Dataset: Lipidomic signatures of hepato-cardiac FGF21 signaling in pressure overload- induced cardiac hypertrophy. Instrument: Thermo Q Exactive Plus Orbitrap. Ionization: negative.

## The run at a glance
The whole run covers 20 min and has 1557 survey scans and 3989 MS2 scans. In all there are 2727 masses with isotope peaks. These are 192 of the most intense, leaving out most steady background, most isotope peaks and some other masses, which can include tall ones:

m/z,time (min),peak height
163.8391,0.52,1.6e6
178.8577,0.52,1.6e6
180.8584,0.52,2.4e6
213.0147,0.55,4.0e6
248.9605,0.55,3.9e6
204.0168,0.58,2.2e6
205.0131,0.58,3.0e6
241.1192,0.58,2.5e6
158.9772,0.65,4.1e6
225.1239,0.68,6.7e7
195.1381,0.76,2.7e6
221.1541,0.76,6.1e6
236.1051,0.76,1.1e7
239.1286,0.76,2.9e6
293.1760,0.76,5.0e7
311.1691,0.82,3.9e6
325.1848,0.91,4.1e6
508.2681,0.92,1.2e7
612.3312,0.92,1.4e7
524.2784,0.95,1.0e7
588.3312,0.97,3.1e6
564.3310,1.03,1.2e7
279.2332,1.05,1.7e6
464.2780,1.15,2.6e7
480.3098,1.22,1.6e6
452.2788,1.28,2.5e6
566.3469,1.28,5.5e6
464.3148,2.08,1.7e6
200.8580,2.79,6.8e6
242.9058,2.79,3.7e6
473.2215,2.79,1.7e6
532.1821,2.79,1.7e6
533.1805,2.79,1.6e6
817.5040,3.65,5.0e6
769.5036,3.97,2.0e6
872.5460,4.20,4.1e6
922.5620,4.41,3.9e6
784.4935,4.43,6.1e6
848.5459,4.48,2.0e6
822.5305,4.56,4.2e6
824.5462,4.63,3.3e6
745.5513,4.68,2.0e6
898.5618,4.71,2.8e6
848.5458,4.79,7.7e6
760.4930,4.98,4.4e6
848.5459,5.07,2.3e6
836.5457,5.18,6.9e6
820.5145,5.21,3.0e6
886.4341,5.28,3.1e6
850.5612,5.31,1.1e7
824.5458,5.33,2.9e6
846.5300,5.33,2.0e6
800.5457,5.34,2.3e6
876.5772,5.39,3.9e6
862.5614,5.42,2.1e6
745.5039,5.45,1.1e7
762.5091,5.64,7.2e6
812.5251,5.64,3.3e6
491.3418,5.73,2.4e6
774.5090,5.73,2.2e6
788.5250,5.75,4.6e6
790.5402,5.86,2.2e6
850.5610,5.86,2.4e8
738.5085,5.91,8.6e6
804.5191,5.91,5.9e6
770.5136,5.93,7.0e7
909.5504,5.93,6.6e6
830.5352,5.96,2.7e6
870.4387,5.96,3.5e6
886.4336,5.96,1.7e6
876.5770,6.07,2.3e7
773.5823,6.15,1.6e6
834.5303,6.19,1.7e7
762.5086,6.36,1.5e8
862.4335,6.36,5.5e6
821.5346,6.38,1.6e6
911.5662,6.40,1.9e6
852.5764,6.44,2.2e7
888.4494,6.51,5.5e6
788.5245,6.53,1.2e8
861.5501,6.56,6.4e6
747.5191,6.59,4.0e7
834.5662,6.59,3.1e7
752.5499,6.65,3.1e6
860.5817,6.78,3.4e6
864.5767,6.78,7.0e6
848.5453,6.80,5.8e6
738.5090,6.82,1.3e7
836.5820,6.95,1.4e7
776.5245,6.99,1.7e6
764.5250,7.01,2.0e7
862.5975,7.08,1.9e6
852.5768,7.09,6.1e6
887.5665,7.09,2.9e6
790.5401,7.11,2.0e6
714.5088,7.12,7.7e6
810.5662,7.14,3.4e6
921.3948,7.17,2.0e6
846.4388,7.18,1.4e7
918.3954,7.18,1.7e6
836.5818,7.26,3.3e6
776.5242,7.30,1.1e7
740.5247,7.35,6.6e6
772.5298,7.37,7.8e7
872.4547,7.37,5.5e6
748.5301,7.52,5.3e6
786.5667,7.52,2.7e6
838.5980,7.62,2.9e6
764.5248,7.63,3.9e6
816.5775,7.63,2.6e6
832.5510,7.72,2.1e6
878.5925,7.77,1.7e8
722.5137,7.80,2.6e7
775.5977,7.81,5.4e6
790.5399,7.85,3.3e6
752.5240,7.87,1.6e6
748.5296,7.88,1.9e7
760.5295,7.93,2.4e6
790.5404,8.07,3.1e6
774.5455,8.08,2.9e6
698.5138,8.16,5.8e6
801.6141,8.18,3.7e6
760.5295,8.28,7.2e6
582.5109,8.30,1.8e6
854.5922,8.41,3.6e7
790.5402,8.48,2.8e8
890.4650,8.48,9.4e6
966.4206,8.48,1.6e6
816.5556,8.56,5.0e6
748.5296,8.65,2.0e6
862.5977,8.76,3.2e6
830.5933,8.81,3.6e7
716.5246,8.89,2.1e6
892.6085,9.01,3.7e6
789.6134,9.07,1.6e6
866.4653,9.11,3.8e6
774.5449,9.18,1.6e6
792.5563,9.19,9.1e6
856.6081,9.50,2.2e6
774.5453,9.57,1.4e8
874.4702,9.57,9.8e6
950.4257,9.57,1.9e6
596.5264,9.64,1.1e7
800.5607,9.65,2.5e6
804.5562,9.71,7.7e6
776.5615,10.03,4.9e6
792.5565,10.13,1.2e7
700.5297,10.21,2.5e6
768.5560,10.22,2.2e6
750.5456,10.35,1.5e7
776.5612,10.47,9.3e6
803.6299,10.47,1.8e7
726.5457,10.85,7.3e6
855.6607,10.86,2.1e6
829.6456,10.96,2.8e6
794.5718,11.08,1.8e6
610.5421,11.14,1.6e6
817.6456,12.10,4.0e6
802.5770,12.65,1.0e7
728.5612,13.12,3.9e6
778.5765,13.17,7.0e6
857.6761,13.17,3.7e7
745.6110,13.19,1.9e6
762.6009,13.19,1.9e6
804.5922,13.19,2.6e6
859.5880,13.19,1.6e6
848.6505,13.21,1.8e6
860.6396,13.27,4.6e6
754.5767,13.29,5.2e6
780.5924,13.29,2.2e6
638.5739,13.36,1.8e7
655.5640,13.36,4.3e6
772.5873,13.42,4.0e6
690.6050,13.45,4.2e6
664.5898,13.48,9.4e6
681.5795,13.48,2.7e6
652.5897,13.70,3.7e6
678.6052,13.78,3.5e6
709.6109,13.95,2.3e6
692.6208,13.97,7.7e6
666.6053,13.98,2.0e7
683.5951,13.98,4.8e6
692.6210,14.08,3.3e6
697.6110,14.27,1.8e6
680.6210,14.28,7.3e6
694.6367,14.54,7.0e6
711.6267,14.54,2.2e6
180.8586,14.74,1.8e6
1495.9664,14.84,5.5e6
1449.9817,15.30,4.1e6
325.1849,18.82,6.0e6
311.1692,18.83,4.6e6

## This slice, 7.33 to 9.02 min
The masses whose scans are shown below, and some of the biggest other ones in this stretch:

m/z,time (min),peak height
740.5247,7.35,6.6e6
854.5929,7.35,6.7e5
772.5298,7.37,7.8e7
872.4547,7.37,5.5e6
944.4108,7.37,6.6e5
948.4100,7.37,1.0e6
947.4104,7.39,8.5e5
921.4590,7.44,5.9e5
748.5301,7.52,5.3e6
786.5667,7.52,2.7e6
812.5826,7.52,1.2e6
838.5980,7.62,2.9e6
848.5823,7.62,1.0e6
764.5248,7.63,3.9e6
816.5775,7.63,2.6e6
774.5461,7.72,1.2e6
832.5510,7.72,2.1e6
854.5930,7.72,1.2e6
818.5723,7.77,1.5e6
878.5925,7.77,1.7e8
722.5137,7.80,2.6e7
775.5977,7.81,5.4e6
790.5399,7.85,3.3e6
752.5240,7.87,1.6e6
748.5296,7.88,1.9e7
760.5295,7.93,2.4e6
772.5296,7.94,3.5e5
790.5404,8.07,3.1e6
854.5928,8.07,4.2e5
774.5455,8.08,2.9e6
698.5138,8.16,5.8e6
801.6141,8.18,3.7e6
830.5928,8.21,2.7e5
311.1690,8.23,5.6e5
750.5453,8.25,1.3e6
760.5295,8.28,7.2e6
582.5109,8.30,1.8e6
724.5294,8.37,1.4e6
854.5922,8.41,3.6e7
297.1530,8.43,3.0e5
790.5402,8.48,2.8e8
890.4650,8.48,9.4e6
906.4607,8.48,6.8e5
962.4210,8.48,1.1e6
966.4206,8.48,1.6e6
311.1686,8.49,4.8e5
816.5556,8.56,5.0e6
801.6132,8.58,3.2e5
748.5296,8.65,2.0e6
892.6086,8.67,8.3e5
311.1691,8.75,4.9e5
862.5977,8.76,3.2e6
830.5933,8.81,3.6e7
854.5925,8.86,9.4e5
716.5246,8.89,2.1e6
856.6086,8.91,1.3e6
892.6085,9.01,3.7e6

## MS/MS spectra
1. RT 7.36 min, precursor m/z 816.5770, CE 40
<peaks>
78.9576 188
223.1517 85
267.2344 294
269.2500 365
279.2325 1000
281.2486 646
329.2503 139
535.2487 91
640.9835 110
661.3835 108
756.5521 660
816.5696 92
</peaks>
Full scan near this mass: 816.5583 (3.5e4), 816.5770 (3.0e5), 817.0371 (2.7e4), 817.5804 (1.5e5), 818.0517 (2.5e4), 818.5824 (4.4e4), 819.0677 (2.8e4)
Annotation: Ion C44H83NO10P-, likely [M+HCOO]- of C43H82NO8P; structure open. (p = 0.97) Likely class: Glycerophospholipids.

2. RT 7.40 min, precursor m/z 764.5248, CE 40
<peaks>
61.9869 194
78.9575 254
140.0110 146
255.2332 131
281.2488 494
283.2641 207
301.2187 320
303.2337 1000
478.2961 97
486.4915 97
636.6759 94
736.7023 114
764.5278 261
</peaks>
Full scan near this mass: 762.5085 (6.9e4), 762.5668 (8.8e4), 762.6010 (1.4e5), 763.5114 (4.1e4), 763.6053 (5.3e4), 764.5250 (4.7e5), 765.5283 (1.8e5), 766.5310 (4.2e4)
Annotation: Peaks explained: 303.2337 C20H31O2-, 281.2488 C18H33O2-. Fragments are those of a phosphatidylethanolamine. Mass fits PE 38:5, C43H76NO8P, as [M-H]-.

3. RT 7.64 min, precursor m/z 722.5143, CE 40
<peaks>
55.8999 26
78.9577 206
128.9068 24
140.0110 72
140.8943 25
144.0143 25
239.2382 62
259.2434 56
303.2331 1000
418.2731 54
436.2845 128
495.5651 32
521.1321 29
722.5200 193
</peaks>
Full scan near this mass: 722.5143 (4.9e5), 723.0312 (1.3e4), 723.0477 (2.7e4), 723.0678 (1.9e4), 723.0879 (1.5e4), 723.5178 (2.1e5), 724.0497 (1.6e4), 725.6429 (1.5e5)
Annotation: Ion C41H73NO7P-, likely [M-H]- of C41H74NO7P; structure open. (p = 0.99) Likely class: Glycerophospholipids.

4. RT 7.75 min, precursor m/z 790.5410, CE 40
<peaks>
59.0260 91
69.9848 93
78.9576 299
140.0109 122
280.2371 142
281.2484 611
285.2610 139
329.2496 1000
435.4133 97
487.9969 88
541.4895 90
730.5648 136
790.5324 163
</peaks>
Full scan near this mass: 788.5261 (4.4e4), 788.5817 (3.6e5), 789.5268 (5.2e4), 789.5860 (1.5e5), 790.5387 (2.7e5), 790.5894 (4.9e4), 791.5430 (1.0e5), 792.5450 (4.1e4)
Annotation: phosphatidylethanolamine; PE 18:1_22:5; C45H78NO8P; [M-H]-.

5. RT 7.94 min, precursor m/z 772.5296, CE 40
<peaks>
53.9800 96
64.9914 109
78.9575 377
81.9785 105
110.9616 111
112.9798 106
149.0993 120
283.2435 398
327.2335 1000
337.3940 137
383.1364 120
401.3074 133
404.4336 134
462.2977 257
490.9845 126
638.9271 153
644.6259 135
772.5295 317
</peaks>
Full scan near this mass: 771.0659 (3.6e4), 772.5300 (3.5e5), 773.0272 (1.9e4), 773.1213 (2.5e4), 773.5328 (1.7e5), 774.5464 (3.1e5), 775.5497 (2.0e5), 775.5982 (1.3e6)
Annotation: Ion C45H75NO7P-, likely [M-H]- of C45H76NO7P; structure open. (p = 1.00) Likely class: Glycerophospholipids.

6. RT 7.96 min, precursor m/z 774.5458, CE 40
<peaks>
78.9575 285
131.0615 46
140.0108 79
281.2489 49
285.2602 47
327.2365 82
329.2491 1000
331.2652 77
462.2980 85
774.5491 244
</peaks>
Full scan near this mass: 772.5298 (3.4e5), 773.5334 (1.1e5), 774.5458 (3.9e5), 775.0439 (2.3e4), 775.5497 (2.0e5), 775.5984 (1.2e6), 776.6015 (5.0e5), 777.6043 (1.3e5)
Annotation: Fragments: 462.2980 C23H45NO6P-, 329.2491 C22H33O2-, 140.0108 C2H7NO4P-. Ion C45H77NO7P-, likely [M-H]- of C45H78NO7P; structure open. (p = 0.98) Likely class: Glycerophospholipids.

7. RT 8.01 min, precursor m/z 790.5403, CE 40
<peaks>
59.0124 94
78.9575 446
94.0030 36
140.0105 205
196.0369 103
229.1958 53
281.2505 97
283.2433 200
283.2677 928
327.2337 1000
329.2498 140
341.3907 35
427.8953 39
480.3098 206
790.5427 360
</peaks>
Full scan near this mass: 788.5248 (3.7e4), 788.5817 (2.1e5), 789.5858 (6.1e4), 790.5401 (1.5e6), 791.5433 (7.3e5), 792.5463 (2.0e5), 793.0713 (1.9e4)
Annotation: Fragment formulas: 480.3098 C23H47NO7P-, 327.2337 C22H31O2-, 283.2433 C21H31-, 196.0369 C5H11NO5P-. Ion C45H77NO8P-, likely [M-H]- of C45H78NO8P; structure open. (p = 0.98) Likely class: Glycerophospholipids.

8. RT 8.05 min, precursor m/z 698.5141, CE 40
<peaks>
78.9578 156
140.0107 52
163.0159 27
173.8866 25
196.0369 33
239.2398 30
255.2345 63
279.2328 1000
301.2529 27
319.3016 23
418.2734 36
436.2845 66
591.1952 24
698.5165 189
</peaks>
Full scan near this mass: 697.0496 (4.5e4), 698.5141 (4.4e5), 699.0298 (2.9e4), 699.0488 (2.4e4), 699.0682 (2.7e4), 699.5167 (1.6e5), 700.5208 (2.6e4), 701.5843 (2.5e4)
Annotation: Ion C39H73NO7P-, likely [M-H]- of C39H74NO7P; structure open. (p = 0.99) Likely class: Glycerophospholipids.

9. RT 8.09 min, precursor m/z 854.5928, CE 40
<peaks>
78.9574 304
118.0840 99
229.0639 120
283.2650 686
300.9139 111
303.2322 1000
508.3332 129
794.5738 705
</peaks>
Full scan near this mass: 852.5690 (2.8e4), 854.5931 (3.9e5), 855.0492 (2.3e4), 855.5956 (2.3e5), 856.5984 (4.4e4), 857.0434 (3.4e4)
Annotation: Fragments are those of a phosphatidylcholine. Mass fits PC 18:0_20:4, C46H84NO8P, as [M+HCOO]-.

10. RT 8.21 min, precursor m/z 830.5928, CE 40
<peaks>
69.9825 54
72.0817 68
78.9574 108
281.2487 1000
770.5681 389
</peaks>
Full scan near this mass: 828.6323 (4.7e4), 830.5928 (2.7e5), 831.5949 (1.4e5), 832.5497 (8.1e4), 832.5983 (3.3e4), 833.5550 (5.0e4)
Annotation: The fragments point to phosphatidylcholine: PC 18:1_18:1, C44H84NO8P, [M+HCOO]-. Double-bond positions are not determined.

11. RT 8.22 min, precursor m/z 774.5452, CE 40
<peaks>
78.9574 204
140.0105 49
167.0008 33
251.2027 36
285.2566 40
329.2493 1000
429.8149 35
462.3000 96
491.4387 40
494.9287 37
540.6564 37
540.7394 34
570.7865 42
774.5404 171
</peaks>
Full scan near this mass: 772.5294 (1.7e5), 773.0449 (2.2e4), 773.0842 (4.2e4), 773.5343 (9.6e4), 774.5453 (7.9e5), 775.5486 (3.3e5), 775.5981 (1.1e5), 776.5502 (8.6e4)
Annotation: Ion C45H77NO7P-, likely [M-H]- of C45H78NO7P; structure open. This scan alone may not settle the call. (p = 0.93)

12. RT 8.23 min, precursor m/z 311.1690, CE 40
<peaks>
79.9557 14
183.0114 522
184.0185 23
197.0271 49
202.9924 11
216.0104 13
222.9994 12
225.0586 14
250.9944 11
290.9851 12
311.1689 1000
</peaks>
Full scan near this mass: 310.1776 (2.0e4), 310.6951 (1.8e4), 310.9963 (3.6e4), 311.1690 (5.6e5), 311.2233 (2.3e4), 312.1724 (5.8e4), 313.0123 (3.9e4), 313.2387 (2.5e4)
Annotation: Ion C17H27O3S-, likely [M-H]- of C17H28O3S; structure open. (p = 0.98). Likely class: Benzene and substituted derivatives.
Ranked candidates for C17H28O3S [M-H]-:
  0.13 4-undecan-3-ylbenzenesulfonic acid, CCCCCCCCC(CC)c1ccc(S(=O)(=O)O)cc1
  0.11 4-undecan-6-ylbenzenesulfonic acid, CCCCCC(CCCCC)c1ccc(S(=O)(=O)O)cc1
  0.07 C11-LAS, CCCCCCC(CCCC)c1ccc(S(=O)(=O)O)cc1
  0.07 4-undecan-2-ylbenzenesulfonic acid, CCCCCCCCCC(C)c1ccc(S(=O)(=O)O)cc1
  0.62 not listed

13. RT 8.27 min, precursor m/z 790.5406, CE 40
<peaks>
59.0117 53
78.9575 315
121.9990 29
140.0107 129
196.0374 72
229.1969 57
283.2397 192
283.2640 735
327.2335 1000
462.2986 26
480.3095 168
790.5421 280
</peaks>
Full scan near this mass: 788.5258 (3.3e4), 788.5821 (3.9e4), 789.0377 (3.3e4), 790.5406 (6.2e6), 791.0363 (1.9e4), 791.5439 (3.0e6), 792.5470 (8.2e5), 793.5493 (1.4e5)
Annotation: [M-H]- of PE 18:0_22:6, C45H78NO8P (rule-based lipid annotation).

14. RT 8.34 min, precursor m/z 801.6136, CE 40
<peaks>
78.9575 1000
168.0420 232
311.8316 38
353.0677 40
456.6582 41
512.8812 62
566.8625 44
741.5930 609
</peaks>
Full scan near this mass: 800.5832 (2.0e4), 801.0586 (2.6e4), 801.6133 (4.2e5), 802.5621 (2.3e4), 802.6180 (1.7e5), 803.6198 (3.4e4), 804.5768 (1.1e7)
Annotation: sphingomyelin; SM 38:2;O2; C43H85N2O6P; [M+HCOO]-.

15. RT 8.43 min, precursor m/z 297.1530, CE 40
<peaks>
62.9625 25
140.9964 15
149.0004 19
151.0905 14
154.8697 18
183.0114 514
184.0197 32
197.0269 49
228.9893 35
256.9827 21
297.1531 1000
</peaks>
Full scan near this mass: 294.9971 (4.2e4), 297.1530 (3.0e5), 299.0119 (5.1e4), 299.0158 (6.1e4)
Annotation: Ion C16H25O3S-, likely [M-H]- of C16H26O3S; structure open. (p = 0.97). Likely class: Benzene and substituted derivatives.
Ranked candidates for C16H26O3S [M-H]-:
  0.18 4-decan-3-ylbenzenesulfonic acid, CCCCCCCC(CC)c1ccc(S(=O)(=O)O)cc1
  0.07 4-decan-2-ylbenzenesulfonic acid, CCCCCCCCC(C)c1ccc(S(=O)(=O)O)cc1
  0.05 4-decylbenzenesulfonic acid, CCCCCCCCCCc1ccc(S(=O)(=O)O)cc1
  0.04 4-decan-5-ylbenzenesulfonic acid, CCCCCC(CCCC)c1ccc(S(=O)(=O)O)cc1
  0.04 C10-LAS, CCCCCCC(CCC)c1ccc(S(=O)(=O)O)cc1
  0.62 not listed

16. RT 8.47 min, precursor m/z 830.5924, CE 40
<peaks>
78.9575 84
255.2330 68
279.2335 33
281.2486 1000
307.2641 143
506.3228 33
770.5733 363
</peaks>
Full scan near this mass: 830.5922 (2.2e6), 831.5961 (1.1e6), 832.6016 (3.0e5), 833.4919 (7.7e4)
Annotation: Peaks explained: 307.2641 C20H35O2-, 281.2486 C18H33O2-. Lipid: PC 18:1_18:1 (C44H84NO8P, [M+HCOO]-).

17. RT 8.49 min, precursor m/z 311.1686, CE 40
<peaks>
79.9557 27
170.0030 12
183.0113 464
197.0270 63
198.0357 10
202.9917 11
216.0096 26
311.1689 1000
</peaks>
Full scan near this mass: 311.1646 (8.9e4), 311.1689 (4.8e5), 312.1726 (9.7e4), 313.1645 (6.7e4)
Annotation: Ion C17H27O3S-, likely [M-H]- of C17H28O3S; structure open. (p = 0.97). Likely class: Benzene and substituted derivatives.
Ranked candidates for C17H28O3S [M-H]-:
  0.13 4-undecan-3-ylbenzenesulfonic acid, CCCCCCCCC(CC)c1ccc(S(=O)(=O)O)cc1
  0.11 4-undecan-6-ylbenzenesulfonic acid, CCCCCC(CCCCC)c1ccc(S(=O)(=O)O)cc1
  0.07 C11-LAS, CCCCCCC(CCCC)c1ccc(S(=O)(=O)O)cc1
  0.07 4-undecan-2-ylbenzenesulfonic acid, CCCCCCCCCC(C)c1ccc(S(=O)(=O)O)cc1
  0.62 not listed

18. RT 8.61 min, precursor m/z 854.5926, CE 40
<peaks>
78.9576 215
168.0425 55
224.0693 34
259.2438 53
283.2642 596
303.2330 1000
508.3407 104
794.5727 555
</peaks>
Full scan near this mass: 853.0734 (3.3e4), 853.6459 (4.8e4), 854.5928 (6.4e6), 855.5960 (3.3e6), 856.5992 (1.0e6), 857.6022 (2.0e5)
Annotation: Fragments are those of a phosphatidylcholine. Mass fits PC 18:0_20:4, C46H84NO8P, as [M+HCOO]-. Chain lengths come from the fragments; sn-positions and double-bond positions are open.

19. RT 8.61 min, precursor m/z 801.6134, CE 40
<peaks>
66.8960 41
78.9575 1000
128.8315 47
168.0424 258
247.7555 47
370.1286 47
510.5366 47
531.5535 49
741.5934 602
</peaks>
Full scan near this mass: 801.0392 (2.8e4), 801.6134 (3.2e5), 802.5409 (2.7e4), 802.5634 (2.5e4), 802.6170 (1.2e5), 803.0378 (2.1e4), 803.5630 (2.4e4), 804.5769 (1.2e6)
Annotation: Level 3: SM 38:2;O2 | C43H85N2O6P | [M+HCOO]-.

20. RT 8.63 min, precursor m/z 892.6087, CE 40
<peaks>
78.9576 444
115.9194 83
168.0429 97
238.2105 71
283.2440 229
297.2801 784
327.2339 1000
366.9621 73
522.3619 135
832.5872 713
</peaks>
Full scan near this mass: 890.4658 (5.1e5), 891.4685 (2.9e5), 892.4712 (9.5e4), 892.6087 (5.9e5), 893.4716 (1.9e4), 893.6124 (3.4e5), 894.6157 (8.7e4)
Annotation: Fragments are those of a phosphatidylcholine. Mass fits PC 19:0_22:6, C49H86NO8P, as [M+HCOO]-. Chain lengths come from the fragments; sn-positions and double-bond positions are open.

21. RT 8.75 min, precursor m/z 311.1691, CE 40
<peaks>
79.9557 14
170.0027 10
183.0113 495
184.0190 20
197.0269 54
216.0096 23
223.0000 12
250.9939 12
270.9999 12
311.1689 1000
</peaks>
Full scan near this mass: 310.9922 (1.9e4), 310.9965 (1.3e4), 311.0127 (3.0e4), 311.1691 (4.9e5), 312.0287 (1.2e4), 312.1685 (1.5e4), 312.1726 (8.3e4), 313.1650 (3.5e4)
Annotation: Ion C17H27O3S-, likely [M-H]- of C17H28O3S; structure open. (p = 0.98). Likely class: Benzene and substituted derivatives.
Ranked candidates for C17H28O3S [M-H]-:
  0.13 4-undecan-3-ylbenzenesulfonic acid, CCCCCCCCC(CC)c1ccc(S(=O)(=O)O)cc1
  0.11 4-undecan-6-ylbenzenesulfonic acid, CCCCCC(CCCCC)c1ccc(S(=O)(=O)O)cc1
  0.07 C11-LAS, CCCCCCC(CCCC)c1ccc(S(=O)(=O)O)cc1
  0.07 4-undecan-2-ylbenzenesulfonic acid, CCCCCCCCCC(C)c1ccc(S(=O)(=O)O)cc1
  0.62 not listed

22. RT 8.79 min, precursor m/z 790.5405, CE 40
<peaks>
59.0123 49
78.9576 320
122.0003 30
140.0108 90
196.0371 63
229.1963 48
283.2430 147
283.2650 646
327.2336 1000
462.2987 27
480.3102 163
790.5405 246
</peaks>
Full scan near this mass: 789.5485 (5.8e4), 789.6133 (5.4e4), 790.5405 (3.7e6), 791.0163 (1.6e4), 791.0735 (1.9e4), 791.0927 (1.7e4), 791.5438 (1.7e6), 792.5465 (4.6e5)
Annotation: Assigned ions: 327.2336 C22H31O2-, 283.2650 C18H35O2-, 283.2430 C21H31-, 140.0108 C2H7NO4P-. PE 18:0_22:6, C45H78NO8P, [M-H]-; phosphatidylethanolamine by its class-specific fragments.

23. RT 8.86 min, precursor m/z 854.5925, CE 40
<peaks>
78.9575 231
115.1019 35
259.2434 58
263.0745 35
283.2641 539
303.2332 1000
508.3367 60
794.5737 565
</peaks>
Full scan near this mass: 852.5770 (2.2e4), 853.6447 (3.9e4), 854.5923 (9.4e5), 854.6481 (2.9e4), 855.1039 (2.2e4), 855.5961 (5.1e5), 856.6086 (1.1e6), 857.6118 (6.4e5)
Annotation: Fragment formulas: 303.2332 C20H31O2-, 283.2641 C18H35O2-, 259.2434 C19H31-. phosphatidylcholine; PC 18:0_20:4; C46H84NO8P; [M+HCOO]-.

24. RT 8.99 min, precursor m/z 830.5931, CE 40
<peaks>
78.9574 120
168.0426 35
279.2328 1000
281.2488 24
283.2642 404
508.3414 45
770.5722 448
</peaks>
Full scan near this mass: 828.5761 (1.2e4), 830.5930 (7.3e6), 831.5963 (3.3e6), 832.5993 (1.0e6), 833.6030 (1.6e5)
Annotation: Fragment formulas: 770.5722 C43H81NO8P-, 279.2328 C18H31O2-. The fragments point to phosphatidylcholine: PC 18:0_18:2, C44H84NO8P, [M+HCOO]-.

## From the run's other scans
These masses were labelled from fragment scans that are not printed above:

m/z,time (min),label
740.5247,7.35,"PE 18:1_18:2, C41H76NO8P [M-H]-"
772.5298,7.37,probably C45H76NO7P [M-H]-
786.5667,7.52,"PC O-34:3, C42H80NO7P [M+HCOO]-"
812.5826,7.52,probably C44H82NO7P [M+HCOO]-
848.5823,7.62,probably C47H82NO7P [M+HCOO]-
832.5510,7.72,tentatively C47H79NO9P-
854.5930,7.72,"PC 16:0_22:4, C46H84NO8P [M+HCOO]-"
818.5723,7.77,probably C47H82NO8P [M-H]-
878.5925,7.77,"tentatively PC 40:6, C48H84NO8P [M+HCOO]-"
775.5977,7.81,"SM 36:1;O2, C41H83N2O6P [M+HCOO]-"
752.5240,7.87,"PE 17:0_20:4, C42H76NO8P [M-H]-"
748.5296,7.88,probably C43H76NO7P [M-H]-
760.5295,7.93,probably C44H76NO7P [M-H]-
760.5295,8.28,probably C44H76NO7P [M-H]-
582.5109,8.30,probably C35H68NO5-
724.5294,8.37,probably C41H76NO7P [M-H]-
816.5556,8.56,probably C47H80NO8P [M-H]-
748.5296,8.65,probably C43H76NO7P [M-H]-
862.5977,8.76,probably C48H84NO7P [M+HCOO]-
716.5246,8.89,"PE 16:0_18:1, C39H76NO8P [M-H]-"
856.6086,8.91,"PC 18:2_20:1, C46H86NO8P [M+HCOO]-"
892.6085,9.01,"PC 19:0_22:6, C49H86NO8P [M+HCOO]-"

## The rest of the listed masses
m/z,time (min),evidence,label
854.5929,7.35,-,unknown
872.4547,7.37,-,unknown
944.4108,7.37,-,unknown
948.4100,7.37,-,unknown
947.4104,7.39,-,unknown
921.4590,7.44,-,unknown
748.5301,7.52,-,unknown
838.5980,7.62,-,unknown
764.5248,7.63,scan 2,"PE 38:5, C43H76NO8P [M-H]-"
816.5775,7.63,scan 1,probably C43H82NO8P [M+HCOO]-
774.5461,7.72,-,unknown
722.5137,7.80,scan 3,probably C41H74NO7P [M-H]-
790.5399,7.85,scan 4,"PE 18:1_22:5, C45H78NO8P [M-H]-"
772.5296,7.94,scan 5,probably C45H76NO7P [M-H]-
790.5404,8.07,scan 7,probably C45H78NO8P [M-H]-
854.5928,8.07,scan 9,"PC 18:0_20:4, C46H84NO8P [M+HCOO]-"
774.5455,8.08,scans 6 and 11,probably C45H78NO7P [M-H]-
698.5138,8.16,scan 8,probably C39H74NO7P [M-H]-
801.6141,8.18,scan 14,"SM 38:2;O2, C43H85N2O6P [M+HCOO]-"
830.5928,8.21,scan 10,"PC 18:1_18:1, C44H84NO8P [M+HCOO]-"
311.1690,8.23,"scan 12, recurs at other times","probably C17H28O3S [M-H]- (perhaps background, or a peak's tail)"
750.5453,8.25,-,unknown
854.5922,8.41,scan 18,"PC 18:0_20:4, C46H84NO8P [M+HCOO]-"
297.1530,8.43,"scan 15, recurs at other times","probably C16H26O3S [M-H]- (perhaps background, or a peak's tail)"
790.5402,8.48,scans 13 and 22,"PE 18:0_22:6, C45H78NO8P [M-H]-"
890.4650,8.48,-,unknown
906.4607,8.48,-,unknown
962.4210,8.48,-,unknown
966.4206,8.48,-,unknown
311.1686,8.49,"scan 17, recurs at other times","probably C17H28O3S [M-H]- (perhaps background, or a peak's tail)"
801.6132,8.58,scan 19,"SM 38:2;O2, C43H85N2O6P [M+HCOO]-"
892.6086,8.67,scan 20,"PC 19:0_22:6, C49H86NO8P [M+HCOO]-"
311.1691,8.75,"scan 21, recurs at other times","probably C17H28O3S [M-H]- (perhaps background, or a peak's tail)"
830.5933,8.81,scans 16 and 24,"PC 18:1_18:1, C44H84NO8P [M+HCOO]-"
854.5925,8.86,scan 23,"PC 18:0_20:4, C46H84NO8P [M+HCOO]-"